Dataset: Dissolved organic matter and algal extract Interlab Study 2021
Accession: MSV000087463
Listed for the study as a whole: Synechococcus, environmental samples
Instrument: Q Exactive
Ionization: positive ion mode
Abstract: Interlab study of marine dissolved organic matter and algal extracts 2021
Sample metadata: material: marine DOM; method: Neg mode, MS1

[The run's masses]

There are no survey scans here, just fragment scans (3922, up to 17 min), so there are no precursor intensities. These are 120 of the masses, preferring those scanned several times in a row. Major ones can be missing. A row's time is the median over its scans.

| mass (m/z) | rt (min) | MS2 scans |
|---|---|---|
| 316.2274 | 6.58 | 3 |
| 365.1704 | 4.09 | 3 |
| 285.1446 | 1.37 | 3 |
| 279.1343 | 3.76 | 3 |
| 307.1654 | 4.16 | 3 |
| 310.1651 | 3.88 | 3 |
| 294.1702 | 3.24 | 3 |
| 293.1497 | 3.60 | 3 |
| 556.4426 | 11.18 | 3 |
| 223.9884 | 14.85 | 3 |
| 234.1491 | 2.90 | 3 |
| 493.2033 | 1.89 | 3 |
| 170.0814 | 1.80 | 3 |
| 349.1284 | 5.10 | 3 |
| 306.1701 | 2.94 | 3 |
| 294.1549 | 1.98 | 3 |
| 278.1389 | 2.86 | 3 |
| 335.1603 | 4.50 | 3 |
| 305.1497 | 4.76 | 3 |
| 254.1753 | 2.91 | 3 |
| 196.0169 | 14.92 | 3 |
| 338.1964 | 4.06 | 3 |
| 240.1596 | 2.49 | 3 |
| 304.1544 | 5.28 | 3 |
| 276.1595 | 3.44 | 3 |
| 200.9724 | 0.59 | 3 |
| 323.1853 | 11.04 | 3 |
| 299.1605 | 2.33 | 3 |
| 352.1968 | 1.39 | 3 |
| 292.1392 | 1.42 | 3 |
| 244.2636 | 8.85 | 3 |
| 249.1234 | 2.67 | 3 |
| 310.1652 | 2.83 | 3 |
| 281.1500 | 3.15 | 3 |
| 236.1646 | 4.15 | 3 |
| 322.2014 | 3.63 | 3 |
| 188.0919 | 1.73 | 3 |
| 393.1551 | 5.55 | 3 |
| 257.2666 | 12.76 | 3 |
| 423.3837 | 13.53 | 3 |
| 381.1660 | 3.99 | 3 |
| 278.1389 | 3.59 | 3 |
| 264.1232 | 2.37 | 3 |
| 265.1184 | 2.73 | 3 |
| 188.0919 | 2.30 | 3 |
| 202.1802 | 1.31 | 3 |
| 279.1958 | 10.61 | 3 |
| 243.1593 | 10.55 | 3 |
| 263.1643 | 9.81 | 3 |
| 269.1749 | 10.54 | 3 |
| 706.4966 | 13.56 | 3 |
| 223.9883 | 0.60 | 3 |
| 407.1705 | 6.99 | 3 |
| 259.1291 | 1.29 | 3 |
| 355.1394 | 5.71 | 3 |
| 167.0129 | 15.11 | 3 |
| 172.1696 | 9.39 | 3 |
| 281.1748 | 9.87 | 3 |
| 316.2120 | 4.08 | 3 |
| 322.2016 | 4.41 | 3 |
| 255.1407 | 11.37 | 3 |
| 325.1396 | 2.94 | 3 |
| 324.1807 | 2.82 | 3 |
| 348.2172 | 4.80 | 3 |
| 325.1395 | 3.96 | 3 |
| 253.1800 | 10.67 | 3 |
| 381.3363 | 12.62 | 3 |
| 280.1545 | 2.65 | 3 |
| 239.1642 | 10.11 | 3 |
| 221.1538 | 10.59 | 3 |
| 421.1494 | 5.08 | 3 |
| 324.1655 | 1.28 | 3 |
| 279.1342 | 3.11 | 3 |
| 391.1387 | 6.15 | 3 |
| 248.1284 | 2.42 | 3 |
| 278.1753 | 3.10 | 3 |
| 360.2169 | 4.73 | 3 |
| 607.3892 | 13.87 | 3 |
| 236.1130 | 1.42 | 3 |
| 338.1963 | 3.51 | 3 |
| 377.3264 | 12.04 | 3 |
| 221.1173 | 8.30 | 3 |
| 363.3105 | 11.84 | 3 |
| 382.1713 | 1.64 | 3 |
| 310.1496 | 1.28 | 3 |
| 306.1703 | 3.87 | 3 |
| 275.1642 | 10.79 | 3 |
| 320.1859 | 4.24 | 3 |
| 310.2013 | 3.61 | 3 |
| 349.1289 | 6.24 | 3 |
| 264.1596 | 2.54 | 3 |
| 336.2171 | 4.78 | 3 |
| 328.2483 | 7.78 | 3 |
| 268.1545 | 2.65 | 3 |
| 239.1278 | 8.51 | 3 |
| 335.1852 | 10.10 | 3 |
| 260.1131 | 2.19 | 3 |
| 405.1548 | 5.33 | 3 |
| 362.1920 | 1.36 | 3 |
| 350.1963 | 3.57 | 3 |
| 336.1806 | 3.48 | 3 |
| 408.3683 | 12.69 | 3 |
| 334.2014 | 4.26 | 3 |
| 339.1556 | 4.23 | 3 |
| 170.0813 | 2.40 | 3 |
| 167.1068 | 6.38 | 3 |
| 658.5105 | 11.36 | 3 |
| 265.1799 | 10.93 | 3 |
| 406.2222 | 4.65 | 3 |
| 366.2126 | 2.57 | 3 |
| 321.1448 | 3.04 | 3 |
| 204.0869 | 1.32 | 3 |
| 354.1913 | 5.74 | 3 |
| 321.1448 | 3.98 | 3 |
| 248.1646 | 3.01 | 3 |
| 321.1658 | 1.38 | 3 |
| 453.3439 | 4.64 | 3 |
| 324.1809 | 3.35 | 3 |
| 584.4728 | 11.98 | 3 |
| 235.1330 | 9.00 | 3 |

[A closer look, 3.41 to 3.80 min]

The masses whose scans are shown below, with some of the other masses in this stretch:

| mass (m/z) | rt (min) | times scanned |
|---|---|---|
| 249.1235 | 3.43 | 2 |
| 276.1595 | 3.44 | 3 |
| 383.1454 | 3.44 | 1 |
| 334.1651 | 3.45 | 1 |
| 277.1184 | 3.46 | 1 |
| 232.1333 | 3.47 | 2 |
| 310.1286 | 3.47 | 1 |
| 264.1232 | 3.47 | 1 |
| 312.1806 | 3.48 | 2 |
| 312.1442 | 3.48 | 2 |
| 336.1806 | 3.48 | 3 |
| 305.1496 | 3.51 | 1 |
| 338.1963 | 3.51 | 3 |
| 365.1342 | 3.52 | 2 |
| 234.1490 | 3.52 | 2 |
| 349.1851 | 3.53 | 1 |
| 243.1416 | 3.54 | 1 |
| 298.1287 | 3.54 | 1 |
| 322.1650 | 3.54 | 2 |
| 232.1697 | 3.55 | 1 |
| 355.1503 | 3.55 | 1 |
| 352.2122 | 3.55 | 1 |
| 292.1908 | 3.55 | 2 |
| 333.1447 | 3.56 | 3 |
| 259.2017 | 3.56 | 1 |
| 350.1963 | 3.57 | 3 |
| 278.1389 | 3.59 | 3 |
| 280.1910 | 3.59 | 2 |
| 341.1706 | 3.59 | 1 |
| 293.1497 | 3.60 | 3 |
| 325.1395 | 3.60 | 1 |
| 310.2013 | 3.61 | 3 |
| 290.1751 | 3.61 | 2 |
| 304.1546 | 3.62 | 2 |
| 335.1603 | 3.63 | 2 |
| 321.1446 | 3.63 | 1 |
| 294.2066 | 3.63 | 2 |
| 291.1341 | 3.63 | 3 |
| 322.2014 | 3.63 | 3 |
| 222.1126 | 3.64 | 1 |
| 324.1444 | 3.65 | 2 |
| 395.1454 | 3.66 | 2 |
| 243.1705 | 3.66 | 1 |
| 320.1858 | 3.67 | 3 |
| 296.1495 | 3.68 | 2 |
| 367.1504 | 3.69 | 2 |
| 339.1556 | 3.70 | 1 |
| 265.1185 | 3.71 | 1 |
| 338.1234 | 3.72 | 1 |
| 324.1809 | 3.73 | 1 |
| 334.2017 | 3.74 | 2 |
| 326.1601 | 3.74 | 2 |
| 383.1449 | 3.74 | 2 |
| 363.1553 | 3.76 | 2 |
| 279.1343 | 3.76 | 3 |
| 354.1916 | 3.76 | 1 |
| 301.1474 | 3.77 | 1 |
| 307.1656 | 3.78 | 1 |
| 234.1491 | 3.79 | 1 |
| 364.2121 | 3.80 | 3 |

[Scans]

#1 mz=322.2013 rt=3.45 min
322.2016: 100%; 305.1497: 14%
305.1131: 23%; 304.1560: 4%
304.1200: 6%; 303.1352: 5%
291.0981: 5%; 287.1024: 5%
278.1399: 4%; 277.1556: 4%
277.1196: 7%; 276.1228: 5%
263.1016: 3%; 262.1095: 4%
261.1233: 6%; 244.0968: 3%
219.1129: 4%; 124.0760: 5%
Best ion formula, uncertain: C18H28NO4+.

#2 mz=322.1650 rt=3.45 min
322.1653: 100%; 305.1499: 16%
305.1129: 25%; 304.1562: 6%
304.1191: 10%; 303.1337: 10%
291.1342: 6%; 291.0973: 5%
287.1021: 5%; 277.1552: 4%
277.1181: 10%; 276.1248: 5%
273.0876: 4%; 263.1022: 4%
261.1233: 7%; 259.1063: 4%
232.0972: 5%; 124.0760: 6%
Best ion formula, uncertain: C17H24NO5+. Another ion of the same compound would help confirm this.

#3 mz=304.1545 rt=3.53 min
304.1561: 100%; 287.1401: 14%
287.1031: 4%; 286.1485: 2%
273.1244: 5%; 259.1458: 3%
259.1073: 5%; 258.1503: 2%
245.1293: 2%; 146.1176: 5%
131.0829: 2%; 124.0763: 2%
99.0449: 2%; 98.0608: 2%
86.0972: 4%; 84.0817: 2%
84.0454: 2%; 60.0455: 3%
C17H22NO4+; most likely C17H21NO4 as [M+H]+. No structure assigned.

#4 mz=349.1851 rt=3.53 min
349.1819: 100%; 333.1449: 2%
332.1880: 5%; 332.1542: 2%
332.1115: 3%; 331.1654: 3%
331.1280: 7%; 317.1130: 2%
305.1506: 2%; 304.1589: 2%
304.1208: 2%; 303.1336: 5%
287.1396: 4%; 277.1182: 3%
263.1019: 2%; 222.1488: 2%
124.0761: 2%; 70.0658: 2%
Low-mass fragments fit 124.0761 C7H10NO+, 70.0658 C4H8N+. Often a marker: 70.0658 (proline immonium); isomers are possible. No confident formula. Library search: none.

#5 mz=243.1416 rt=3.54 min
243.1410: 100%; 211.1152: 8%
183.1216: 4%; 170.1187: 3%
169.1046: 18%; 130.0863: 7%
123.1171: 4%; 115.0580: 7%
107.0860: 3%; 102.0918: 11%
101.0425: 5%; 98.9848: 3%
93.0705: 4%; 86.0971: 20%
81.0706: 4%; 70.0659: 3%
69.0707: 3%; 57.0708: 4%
Losses from the precursor: CH4O to 211.1152, C2H4O2 to 183.1216. Low-mass fragments fit 130.0863 C6H12NO2+, 123.1171 C9H15+, 107.0860 C8H11+, 102.0918 C5H12NO+, 93.0705 C7H9+, 86.0971 C5H12N+, 81.0706 C6H9+, 70.0659 C4H8N+, 69.0707 C5H9+. Often a marker: 86.0971 (leucine or isoleucine immonium), 70.0659 (proline immonium); isomers are possible. No confident formula. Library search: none.

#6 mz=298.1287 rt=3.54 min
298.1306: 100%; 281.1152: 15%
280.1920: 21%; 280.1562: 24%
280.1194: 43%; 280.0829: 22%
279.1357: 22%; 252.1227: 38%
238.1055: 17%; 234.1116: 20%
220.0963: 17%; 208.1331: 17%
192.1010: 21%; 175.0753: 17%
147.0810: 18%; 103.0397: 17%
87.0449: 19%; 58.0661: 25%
The ion is C14H20NO6+. Confidence 0.95.
Peak assignments: 298.1306 = C14H20NO6+ (precursor); 280.1194 = C14H18NO5+ (loss of H2O); 208.1331 = C12H18NO2+ (loss of C2H2O4); 175.0753 = C11H11O2+; 147.0810 = C10H11O+; 103.0397 = C4H7O3+; 87.0449 = C4H7O2+; 58.0661 = C3H8N+

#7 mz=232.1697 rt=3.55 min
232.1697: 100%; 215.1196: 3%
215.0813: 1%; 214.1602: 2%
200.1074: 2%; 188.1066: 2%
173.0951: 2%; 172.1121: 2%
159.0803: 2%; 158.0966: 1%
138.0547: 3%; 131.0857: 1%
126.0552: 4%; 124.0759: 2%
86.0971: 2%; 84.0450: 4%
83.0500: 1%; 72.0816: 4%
The ion is C15H22NO+.

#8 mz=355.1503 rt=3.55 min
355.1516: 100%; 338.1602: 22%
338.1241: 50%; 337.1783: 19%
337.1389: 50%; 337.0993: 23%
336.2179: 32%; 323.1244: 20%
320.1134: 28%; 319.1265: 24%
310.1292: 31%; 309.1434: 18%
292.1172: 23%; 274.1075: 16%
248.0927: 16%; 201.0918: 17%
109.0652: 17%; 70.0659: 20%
Best ion formula, uncertain: C16H23N2O7+. This scan alone may not settle the call. Confidence 0.67.
Peak assignments: 355.1516 = C16H23N2O7+ (precursor); 338.1241 = C16H20NO7+ (loss of NH3); 323.1244 = C15H19N2O6+ (loss of CH4O); 320.1134 = C16H18NO6+ (loss of H2O + NH3); 310.1292 = C15H20NO6+ (loss of CH3NO); 274.1075 = C15H16NO4+; 248.0927 = C13H14NO4+; 201.0918 = C13H13O2+; 109.0652 = C7H9O+; 70.0659 = C4H8N+

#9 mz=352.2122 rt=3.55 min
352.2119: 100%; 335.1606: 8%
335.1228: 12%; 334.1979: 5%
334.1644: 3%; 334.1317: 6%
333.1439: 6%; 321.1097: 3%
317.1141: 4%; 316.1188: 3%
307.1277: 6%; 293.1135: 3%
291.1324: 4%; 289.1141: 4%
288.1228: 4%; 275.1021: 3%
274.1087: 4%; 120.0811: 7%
Best ion formula, uncertain: C19H30NO5+. Another ion of the same compound would help confirm this.

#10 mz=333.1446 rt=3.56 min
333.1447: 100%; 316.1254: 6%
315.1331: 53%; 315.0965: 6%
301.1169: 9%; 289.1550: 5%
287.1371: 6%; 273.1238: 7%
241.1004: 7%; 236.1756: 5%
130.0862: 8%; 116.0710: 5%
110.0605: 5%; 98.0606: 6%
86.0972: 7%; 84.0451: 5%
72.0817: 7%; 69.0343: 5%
C17H21N2O5+; most likely C17H20N2O5 as [M+H]+. No structure assigned.

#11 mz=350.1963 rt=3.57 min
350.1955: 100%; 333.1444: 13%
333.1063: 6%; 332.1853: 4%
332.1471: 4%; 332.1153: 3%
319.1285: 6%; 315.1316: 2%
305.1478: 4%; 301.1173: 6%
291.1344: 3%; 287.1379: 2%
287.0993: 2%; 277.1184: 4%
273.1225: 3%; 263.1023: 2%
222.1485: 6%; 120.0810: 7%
Low-mass fragments fit 120.0810 C8H10N+. Often a marker: 120.0810 (phenylalanine immonium); isomers are possible. No confident formula. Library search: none.

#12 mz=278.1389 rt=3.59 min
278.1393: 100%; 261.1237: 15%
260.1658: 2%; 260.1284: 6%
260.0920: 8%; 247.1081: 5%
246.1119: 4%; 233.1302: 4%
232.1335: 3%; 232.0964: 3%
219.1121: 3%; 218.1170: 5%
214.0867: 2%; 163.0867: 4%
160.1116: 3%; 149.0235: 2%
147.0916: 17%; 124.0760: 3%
Best ion formula, uncertain: C15H20NO4+. This scan alone may not settle the call.

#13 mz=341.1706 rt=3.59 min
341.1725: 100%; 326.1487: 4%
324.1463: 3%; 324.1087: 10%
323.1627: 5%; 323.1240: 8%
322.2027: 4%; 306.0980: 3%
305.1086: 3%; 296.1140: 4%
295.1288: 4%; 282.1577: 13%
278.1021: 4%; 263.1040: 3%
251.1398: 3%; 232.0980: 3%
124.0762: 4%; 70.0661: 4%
C16H25N2O6+; most likely C16H21NO6 as [M+NH4]+. No structure assigned. This scan alone may not settle the call. Confidence 0.73.
Peak assignments: 341.1725 = C16H25N2O6+ (precursor); 326.1487 = C15H22N2O6+•; 324.1463 = C16H22NO6+ (loss of NH3); 296.1140 = C14H18NO6+ (loss of C2H7N); 295.1288 = C14H19N2O5+ (loss of C2H6O); 282.1577 = C14H22N2O4+•; 263.1040 = C13H15N2O4+; 251.1398 = C13H19N2O3+ (loss of C3H6O3); 232.0980 = C13H14NO3+; 124.0762 = C7H10NO+; 70.0661 = C4H8N+

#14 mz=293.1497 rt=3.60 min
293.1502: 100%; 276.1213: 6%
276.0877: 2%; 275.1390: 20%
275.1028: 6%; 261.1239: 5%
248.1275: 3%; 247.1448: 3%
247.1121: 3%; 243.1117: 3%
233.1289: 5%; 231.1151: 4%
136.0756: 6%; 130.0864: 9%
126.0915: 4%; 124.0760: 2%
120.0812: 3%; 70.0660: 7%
Best ion formula, uncertain: C15H21N2O4+. Confidence 0.84.
Peak assignments: 293.1502 = C15H21N2O4+ (precursor); 275.1390 = C15H19N2O3+ (loss of H2O); 261.1239 = C14H17N2O3+ (loss of CH4O); 247.1448 = C14H19N2O2+ (loss of CH2O2); 233.1289 = C13H17N2O2+ (loss of C2H4O2); 136.0756 = C8H10NO+; 130.0864 = C6H12NO2+; 126.0915 = C7H12NO+; 124.0760 = C7H10NO+; 120.0812 = C8H10N+; 70.0660 = C4H8N+

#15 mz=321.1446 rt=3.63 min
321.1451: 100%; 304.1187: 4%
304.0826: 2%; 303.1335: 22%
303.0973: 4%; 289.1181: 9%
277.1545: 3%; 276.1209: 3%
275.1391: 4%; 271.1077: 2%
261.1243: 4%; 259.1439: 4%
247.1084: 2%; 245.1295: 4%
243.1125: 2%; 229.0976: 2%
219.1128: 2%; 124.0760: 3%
C16H21N2O5+; most likely C16H20N2O5 as [M+H]+. No structure assigned.

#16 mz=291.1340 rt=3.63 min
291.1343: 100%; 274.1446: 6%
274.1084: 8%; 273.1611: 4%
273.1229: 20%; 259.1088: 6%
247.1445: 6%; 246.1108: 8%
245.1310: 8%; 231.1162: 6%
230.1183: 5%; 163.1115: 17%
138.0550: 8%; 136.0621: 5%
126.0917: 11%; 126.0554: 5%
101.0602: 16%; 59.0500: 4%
C15H19N2O4+; most likely C15H18N2O4 as [M+H]+. No structure assigned. Confidence 0.84.
Peak assignments: 291.1343 = C15H19N2O4+ (precursor); 274.1084 = C15H16NO4+ (loss of NH3); 259.1088 = C14H15N2O3+ (loss of CH4O); 247.1445 = C14H19N2O2+ (loss of CO2); 230.1183 = C14H16NO2+ (loss of CH3NO2); 163.1115 = C11H15O+; 138.0550 = C7H8NO2+; 126.0917 = C7H12NO+; 126.0554 = C6H8NO2+; 101.0602 = C5H9O2+; 59.0500 = C3H7O+

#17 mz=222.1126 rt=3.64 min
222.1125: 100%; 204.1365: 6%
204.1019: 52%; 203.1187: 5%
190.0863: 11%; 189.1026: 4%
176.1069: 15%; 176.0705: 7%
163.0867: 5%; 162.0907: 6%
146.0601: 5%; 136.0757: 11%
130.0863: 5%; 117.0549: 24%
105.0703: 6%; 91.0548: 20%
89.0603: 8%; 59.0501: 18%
C12H16NO3+; most likely C12H15NO3 as [M+H]+. No structure assigned. Confidence 0.90.
Peak assignments: 222.1125 = C12H16NO3+ (precursor); 204.1019 = C12H14NO2+ (loss of H2O); 190.0863 = C11H12NO2+ (loss of CH4O); 176.1069 = C11H14NO+ (loss of CH2O2); 176.0705 = C10H10NO2+ (loss of C2H6O); 146.0601 = C9H8NO+ (loss of C3H8O2); 136.0757 = C8H10NO+ (loss of C4H6O2); 130.0863 = C6H12NO2+ (loss of C6H4O); 117.0549 = C5H9O3+; 105.0703 = C8H9+; 91.0548 = C7H7+; 59.0501 = C3H7O+

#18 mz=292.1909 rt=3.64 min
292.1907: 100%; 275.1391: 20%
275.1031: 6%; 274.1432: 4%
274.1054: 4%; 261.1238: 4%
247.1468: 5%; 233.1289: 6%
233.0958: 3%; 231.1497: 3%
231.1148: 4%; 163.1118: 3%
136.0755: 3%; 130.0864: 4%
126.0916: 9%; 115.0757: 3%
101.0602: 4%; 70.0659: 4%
Best ion formula, uncertain: C17H26NO3+. This spectrum alone may not be enough to confirm it.

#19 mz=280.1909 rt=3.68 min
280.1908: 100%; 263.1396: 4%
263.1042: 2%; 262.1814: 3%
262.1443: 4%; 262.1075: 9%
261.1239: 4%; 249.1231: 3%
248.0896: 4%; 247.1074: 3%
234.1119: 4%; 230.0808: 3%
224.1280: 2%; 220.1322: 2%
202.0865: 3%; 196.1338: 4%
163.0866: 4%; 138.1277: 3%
Best ion formula, uncertain: C16H26NO3+. This scan alone may not settle the call.

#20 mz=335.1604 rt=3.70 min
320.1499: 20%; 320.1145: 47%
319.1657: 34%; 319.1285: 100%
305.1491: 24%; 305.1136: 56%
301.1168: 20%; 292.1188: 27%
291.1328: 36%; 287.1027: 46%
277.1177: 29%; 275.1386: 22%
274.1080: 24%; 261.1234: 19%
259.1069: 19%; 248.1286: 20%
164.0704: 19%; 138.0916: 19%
Best ion formula, uncertain: C17H23N2O5+. This scan alone may not settle the call. Confidence 0.73.
Peak assignments: 305.1136 = C15H17N2O5+ (loss of C2H6); 292.1188 = C15H18NO5+ (loss of C2H5N); 287.1027 = C15H15N2O4+; 274.1080 = C15H16NO4+ (loss of C2H7NO); 261.1234 = C14H17N2O3+ (loss of C3H6O2); 248.1286 = C14H18NO3+ (loss of C3H5NO2); 164.0704 = C9H10NO2+; 138.0916 = C8H12NO+

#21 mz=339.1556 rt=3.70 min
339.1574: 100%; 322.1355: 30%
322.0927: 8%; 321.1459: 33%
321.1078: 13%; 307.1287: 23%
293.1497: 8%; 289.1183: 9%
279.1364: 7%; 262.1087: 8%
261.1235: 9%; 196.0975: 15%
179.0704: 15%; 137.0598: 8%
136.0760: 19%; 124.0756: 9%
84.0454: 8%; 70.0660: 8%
Tentatively COC(=O)C(N)CCC(=O)NC(Cc1ccc(O)cc1)C(=O)OC or a related isomer (C16H22N2O6, [M+H]+). This scan alone may not settle the call. Confidence 0.51.
Peak assignments: 339.1574 = C16H23N2O6+ (precursor); 321.1459 = C16H21N2O5+ (loss of H2O); 307.1287 = C15H19N2O5+ (loss of CH4O); 293.1497 = C15H21N2O4+ (loss of CH2O2); 289.1183 = C15H17N2O4+; 262.1087 = C14H16NO4+ (loss of C2H7NO2); 261.1235 = C14H17N2O3+ (loss of C2H6O3); 196.0975 = C10H14NO3+; 179.0704 = C10H11O3+; 137.0598 = C8H9O2+; 136.0760 = C8H10NO+; 124.0756 = C7H10NO+; 84.0454 = C4H6NO+; 70.0660 = C4H8N+
Structure candidates for C16H22N2O6 [M+H]+, most likely first: COC(=O)C(N)CCC(=O)NC(Cc1ccc(O)cc1)C(=O)OC, p=0.22; other, p=0.78

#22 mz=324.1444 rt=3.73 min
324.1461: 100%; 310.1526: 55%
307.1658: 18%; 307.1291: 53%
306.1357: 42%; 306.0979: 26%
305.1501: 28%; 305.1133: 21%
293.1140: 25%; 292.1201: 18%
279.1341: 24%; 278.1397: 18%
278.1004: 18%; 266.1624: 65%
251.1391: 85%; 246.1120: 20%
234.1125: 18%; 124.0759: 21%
Comes out with scan 13, and the two masses fit one molecule, C16H21NO6, as [M+NH4]+ there and [M+H]+ here. So this ion is probably C16H22NO6+.

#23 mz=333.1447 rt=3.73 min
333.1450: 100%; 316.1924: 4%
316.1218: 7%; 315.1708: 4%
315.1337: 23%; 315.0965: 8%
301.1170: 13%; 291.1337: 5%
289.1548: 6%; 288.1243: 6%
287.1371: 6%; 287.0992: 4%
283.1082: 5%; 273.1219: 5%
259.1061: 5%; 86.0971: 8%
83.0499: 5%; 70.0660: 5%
Best ion formula, uncertain: C17H21N2O5+. Another ion of the same compound would help confirm this.

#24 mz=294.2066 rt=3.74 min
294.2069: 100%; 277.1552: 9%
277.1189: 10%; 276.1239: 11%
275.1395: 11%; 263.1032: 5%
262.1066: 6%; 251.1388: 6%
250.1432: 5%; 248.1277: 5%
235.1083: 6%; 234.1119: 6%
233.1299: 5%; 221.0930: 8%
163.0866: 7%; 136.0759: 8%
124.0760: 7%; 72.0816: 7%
Low-mass fragments fit 136.0759 C8H10NO+, 124.0760 C7H10NO+. Often a marker: 136.0759 (tyrosine immonium); isomers are possible. No confident formula. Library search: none.

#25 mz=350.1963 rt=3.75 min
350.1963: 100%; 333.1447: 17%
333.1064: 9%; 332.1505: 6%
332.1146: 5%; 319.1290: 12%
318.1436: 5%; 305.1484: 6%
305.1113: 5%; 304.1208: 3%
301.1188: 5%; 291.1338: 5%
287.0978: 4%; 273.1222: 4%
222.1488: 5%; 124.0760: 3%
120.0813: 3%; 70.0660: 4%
Best ion formula, uncertain: C19H28NO5+. This scan alone may not settle the call.

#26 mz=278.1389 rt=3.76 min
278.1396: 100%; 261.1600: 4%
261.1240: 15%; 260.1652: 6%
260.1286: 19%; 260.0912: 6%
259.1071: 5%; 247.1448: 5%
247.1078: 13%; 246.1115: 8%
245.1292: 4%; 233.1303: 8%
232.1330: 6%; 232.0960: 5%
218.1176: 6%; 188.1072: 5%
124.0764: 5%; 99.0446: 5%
C15H20NO4+; most likely C15H19NO4 as [M+H]+. No structure assigned. Confidence 0.83.
Peak assignments: 278.1396 = C15H20NO4+ (precursor); 260.1286 = C15H18NO3+ (loss of H2O); 232.1330 = C14H18NO2+ (loss of CH2O2); 218.1176 = C13H16NO2+ (loss of C2H4O2); 188.1072 = C12H14NO+ (loss of C3H6O3); 124.0764 = C7H10NO+; 99.0446 = C5H7O2+

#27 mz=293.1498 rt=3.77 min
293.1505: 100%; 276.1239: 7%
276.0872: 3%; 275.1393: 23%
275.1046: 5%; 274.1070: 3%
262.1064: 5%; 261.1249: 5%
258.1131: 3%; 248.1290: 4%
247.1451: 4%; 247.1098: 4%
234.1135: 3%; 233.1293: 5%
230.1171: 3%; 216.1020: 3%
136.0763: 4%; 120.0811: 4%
C15H21N2O4+; most likely C15H20N2O4 as [M+H]+. No structure assigned. Confidence 0.71.
Peak assignments: 293.1505 = C15H21N2O4+ (precursor); 276.1239 = C15H18NO4+ (loss of NH3); 275.1393 = C15H19N2O3+ (loss of H2O); 261.1249 = C14H17N2O3+ (loss of CH4O); 258.1131 = C15H16NO3+ (loss of H2O + NH3); 248.1290 = C14H18NO3+ (loss of CH3NO); 247.1451 = C14H19N2O2+ (loss of CH2O2); 234.1135 = C13H16NO3+ (loss of C2H5NO); 233.1293 = C13H17N2O2+ (loss of C2H4O2); 216.1020 = C13H14NO2+ (loss of C2H7NO2); 136.0763 = C8H10NO+; 120.0811 = C8H10N+
Structure candidates for C15H20N2O4 [M+H]+, most likely first: Bripiodionen, CC(C)C1OC(=C2C(=O)C(CC(N)=O)N=C2O)C=CC1C, p=0.08; Fusarochromanone, CC1(C)CC(=O)c2c(ccc(C(=O)CC(N)CO)c2N)O1, p=0.06; other, p=0.86

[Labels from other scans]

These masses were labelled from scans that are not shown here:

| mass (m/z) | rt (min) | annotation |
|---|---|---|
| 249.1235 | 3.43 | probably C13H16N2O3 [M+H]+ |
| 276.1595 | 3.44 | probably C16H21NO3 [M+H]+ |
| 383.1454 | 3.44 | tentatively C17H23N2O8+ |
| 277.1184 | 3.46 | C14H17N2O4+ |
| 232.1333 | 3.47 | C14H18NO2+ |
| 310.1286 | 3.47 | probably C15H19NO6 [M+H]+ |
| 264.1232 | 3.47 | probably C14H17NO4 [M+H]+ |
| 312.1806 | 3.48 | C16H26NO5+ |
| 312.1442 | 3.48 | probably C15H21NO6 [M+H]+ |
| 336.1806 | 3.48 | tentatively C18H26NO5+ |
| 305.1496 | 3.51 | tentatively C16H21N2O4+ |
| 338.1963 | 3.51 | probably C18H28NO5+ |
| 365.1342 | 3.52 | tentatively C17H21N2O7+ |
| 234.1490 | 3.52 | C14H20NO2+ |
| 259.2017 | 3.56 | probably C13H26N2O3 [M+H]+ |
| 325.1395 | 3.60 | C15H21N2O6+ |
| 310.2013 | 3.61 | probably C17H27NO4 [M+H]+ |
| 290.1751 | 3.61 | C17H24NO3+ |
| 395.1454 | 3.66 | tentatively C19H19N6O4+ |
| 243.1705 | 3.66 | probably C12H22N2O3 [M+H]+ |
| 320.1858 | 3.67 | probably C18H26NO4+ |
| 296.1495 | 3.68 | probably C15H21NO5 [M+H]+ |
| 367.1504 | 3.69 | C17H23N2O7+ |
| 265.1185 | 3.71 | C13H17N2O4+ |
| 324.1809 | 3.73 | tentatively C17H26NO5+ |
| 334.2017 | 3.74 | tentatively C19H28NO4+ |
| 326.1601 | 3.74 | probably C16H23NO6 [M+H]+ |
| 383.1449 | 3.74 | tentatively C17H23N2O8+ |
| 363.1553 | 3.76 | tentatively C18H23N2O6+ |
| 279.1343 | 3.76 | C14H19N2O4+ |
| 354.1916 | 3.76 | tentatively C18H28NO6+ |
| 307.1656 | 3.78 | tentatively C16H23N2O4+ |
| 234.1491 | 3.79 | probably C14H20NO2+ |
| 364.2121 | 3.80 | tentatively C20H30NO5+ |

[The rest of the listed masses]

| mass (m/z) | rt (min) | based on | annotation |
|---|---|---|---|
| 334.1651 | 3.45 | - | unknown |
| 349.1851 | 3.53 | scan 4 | unknown |
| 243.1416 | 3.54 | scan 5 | unknown |
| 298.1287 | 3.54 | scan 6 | C14H20NO6+ |
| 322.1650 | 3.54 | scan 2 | tentatively C17H24NO5+ |
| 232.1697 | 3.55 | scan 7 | probably C15H22NO+ |
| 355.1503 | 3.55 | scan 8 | tentatively C16H23N2O7+ |
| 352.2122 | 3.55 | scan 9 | tentatively C19H30NO5+ |
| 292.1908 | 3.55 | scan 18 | tentatively C17H26NO3+ |
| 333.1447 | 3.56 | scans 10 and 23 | probably C17H20N2O5 [M+H]+ |
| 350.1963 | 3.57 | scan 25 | tentatively C19H28NO5+ |
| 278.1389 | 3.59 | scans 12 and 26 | probably C15H19NO4 [M+H]+ |
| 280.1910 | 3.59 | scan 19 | tentatively C16H26NO3+ |
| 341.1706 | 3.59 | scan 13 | probably C16H21NO6 [M+NH4]+ |
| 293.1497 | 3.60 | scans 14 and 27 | probably C15H20N2O4 [M+H]+ |
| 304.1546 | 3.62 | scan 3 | probably C17H21NO4 [M+H]+ |
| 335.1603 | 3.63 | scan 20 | tentatively C17H23N2O5+ |
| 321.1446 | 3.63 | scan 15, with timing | probably [M+H-H2O]+ of the molecule that gives 339.1556 (tentatively COC(=O)C(N)CCC(=O)NC(Cc1ccc(O)cc1)C(=O)OC or an isomer) |
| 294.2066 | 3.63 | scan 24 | unknown |
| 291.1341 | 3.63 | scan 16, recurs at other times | probably C15H18N2O4 [M+H]+ (perhaps background, or a peak's tail) |
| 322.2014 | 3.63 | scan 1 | tentatively C18H28NO4+ |
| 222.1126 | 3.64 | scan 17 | probably C12H15NO3 [M+H]+ |
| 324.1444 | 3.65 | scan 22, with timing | probably [M+H]+ of the molecule that gives 341.1706 (C16H21NO6) |
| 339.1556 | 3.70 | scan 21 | tentatively COC(=O)C(N)CCC(=O)NC(Cc1ccc(O)cc1)C(=O)OC or an isomer, C16H22N2O6 [M+H]+ |
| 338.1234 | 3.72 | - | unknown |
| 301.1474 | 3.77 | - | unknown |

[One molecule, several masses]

- At 3.59 min, 2 masses probably come from one molecule, C16H21NO6: 341.1706 [M+NH4]+ and 324.1444 [M+H]+.
- At 3.70 min, 2 masses probably come from one molecule, tentatively COC(=O)C(N)CCC(=O)NC(Cc1ccc(O)cc1)C(=O)OC or an isomer (C16H22N2O6): 339.1556 [M+H]+ and 321.1446 [M+H-H2O]+.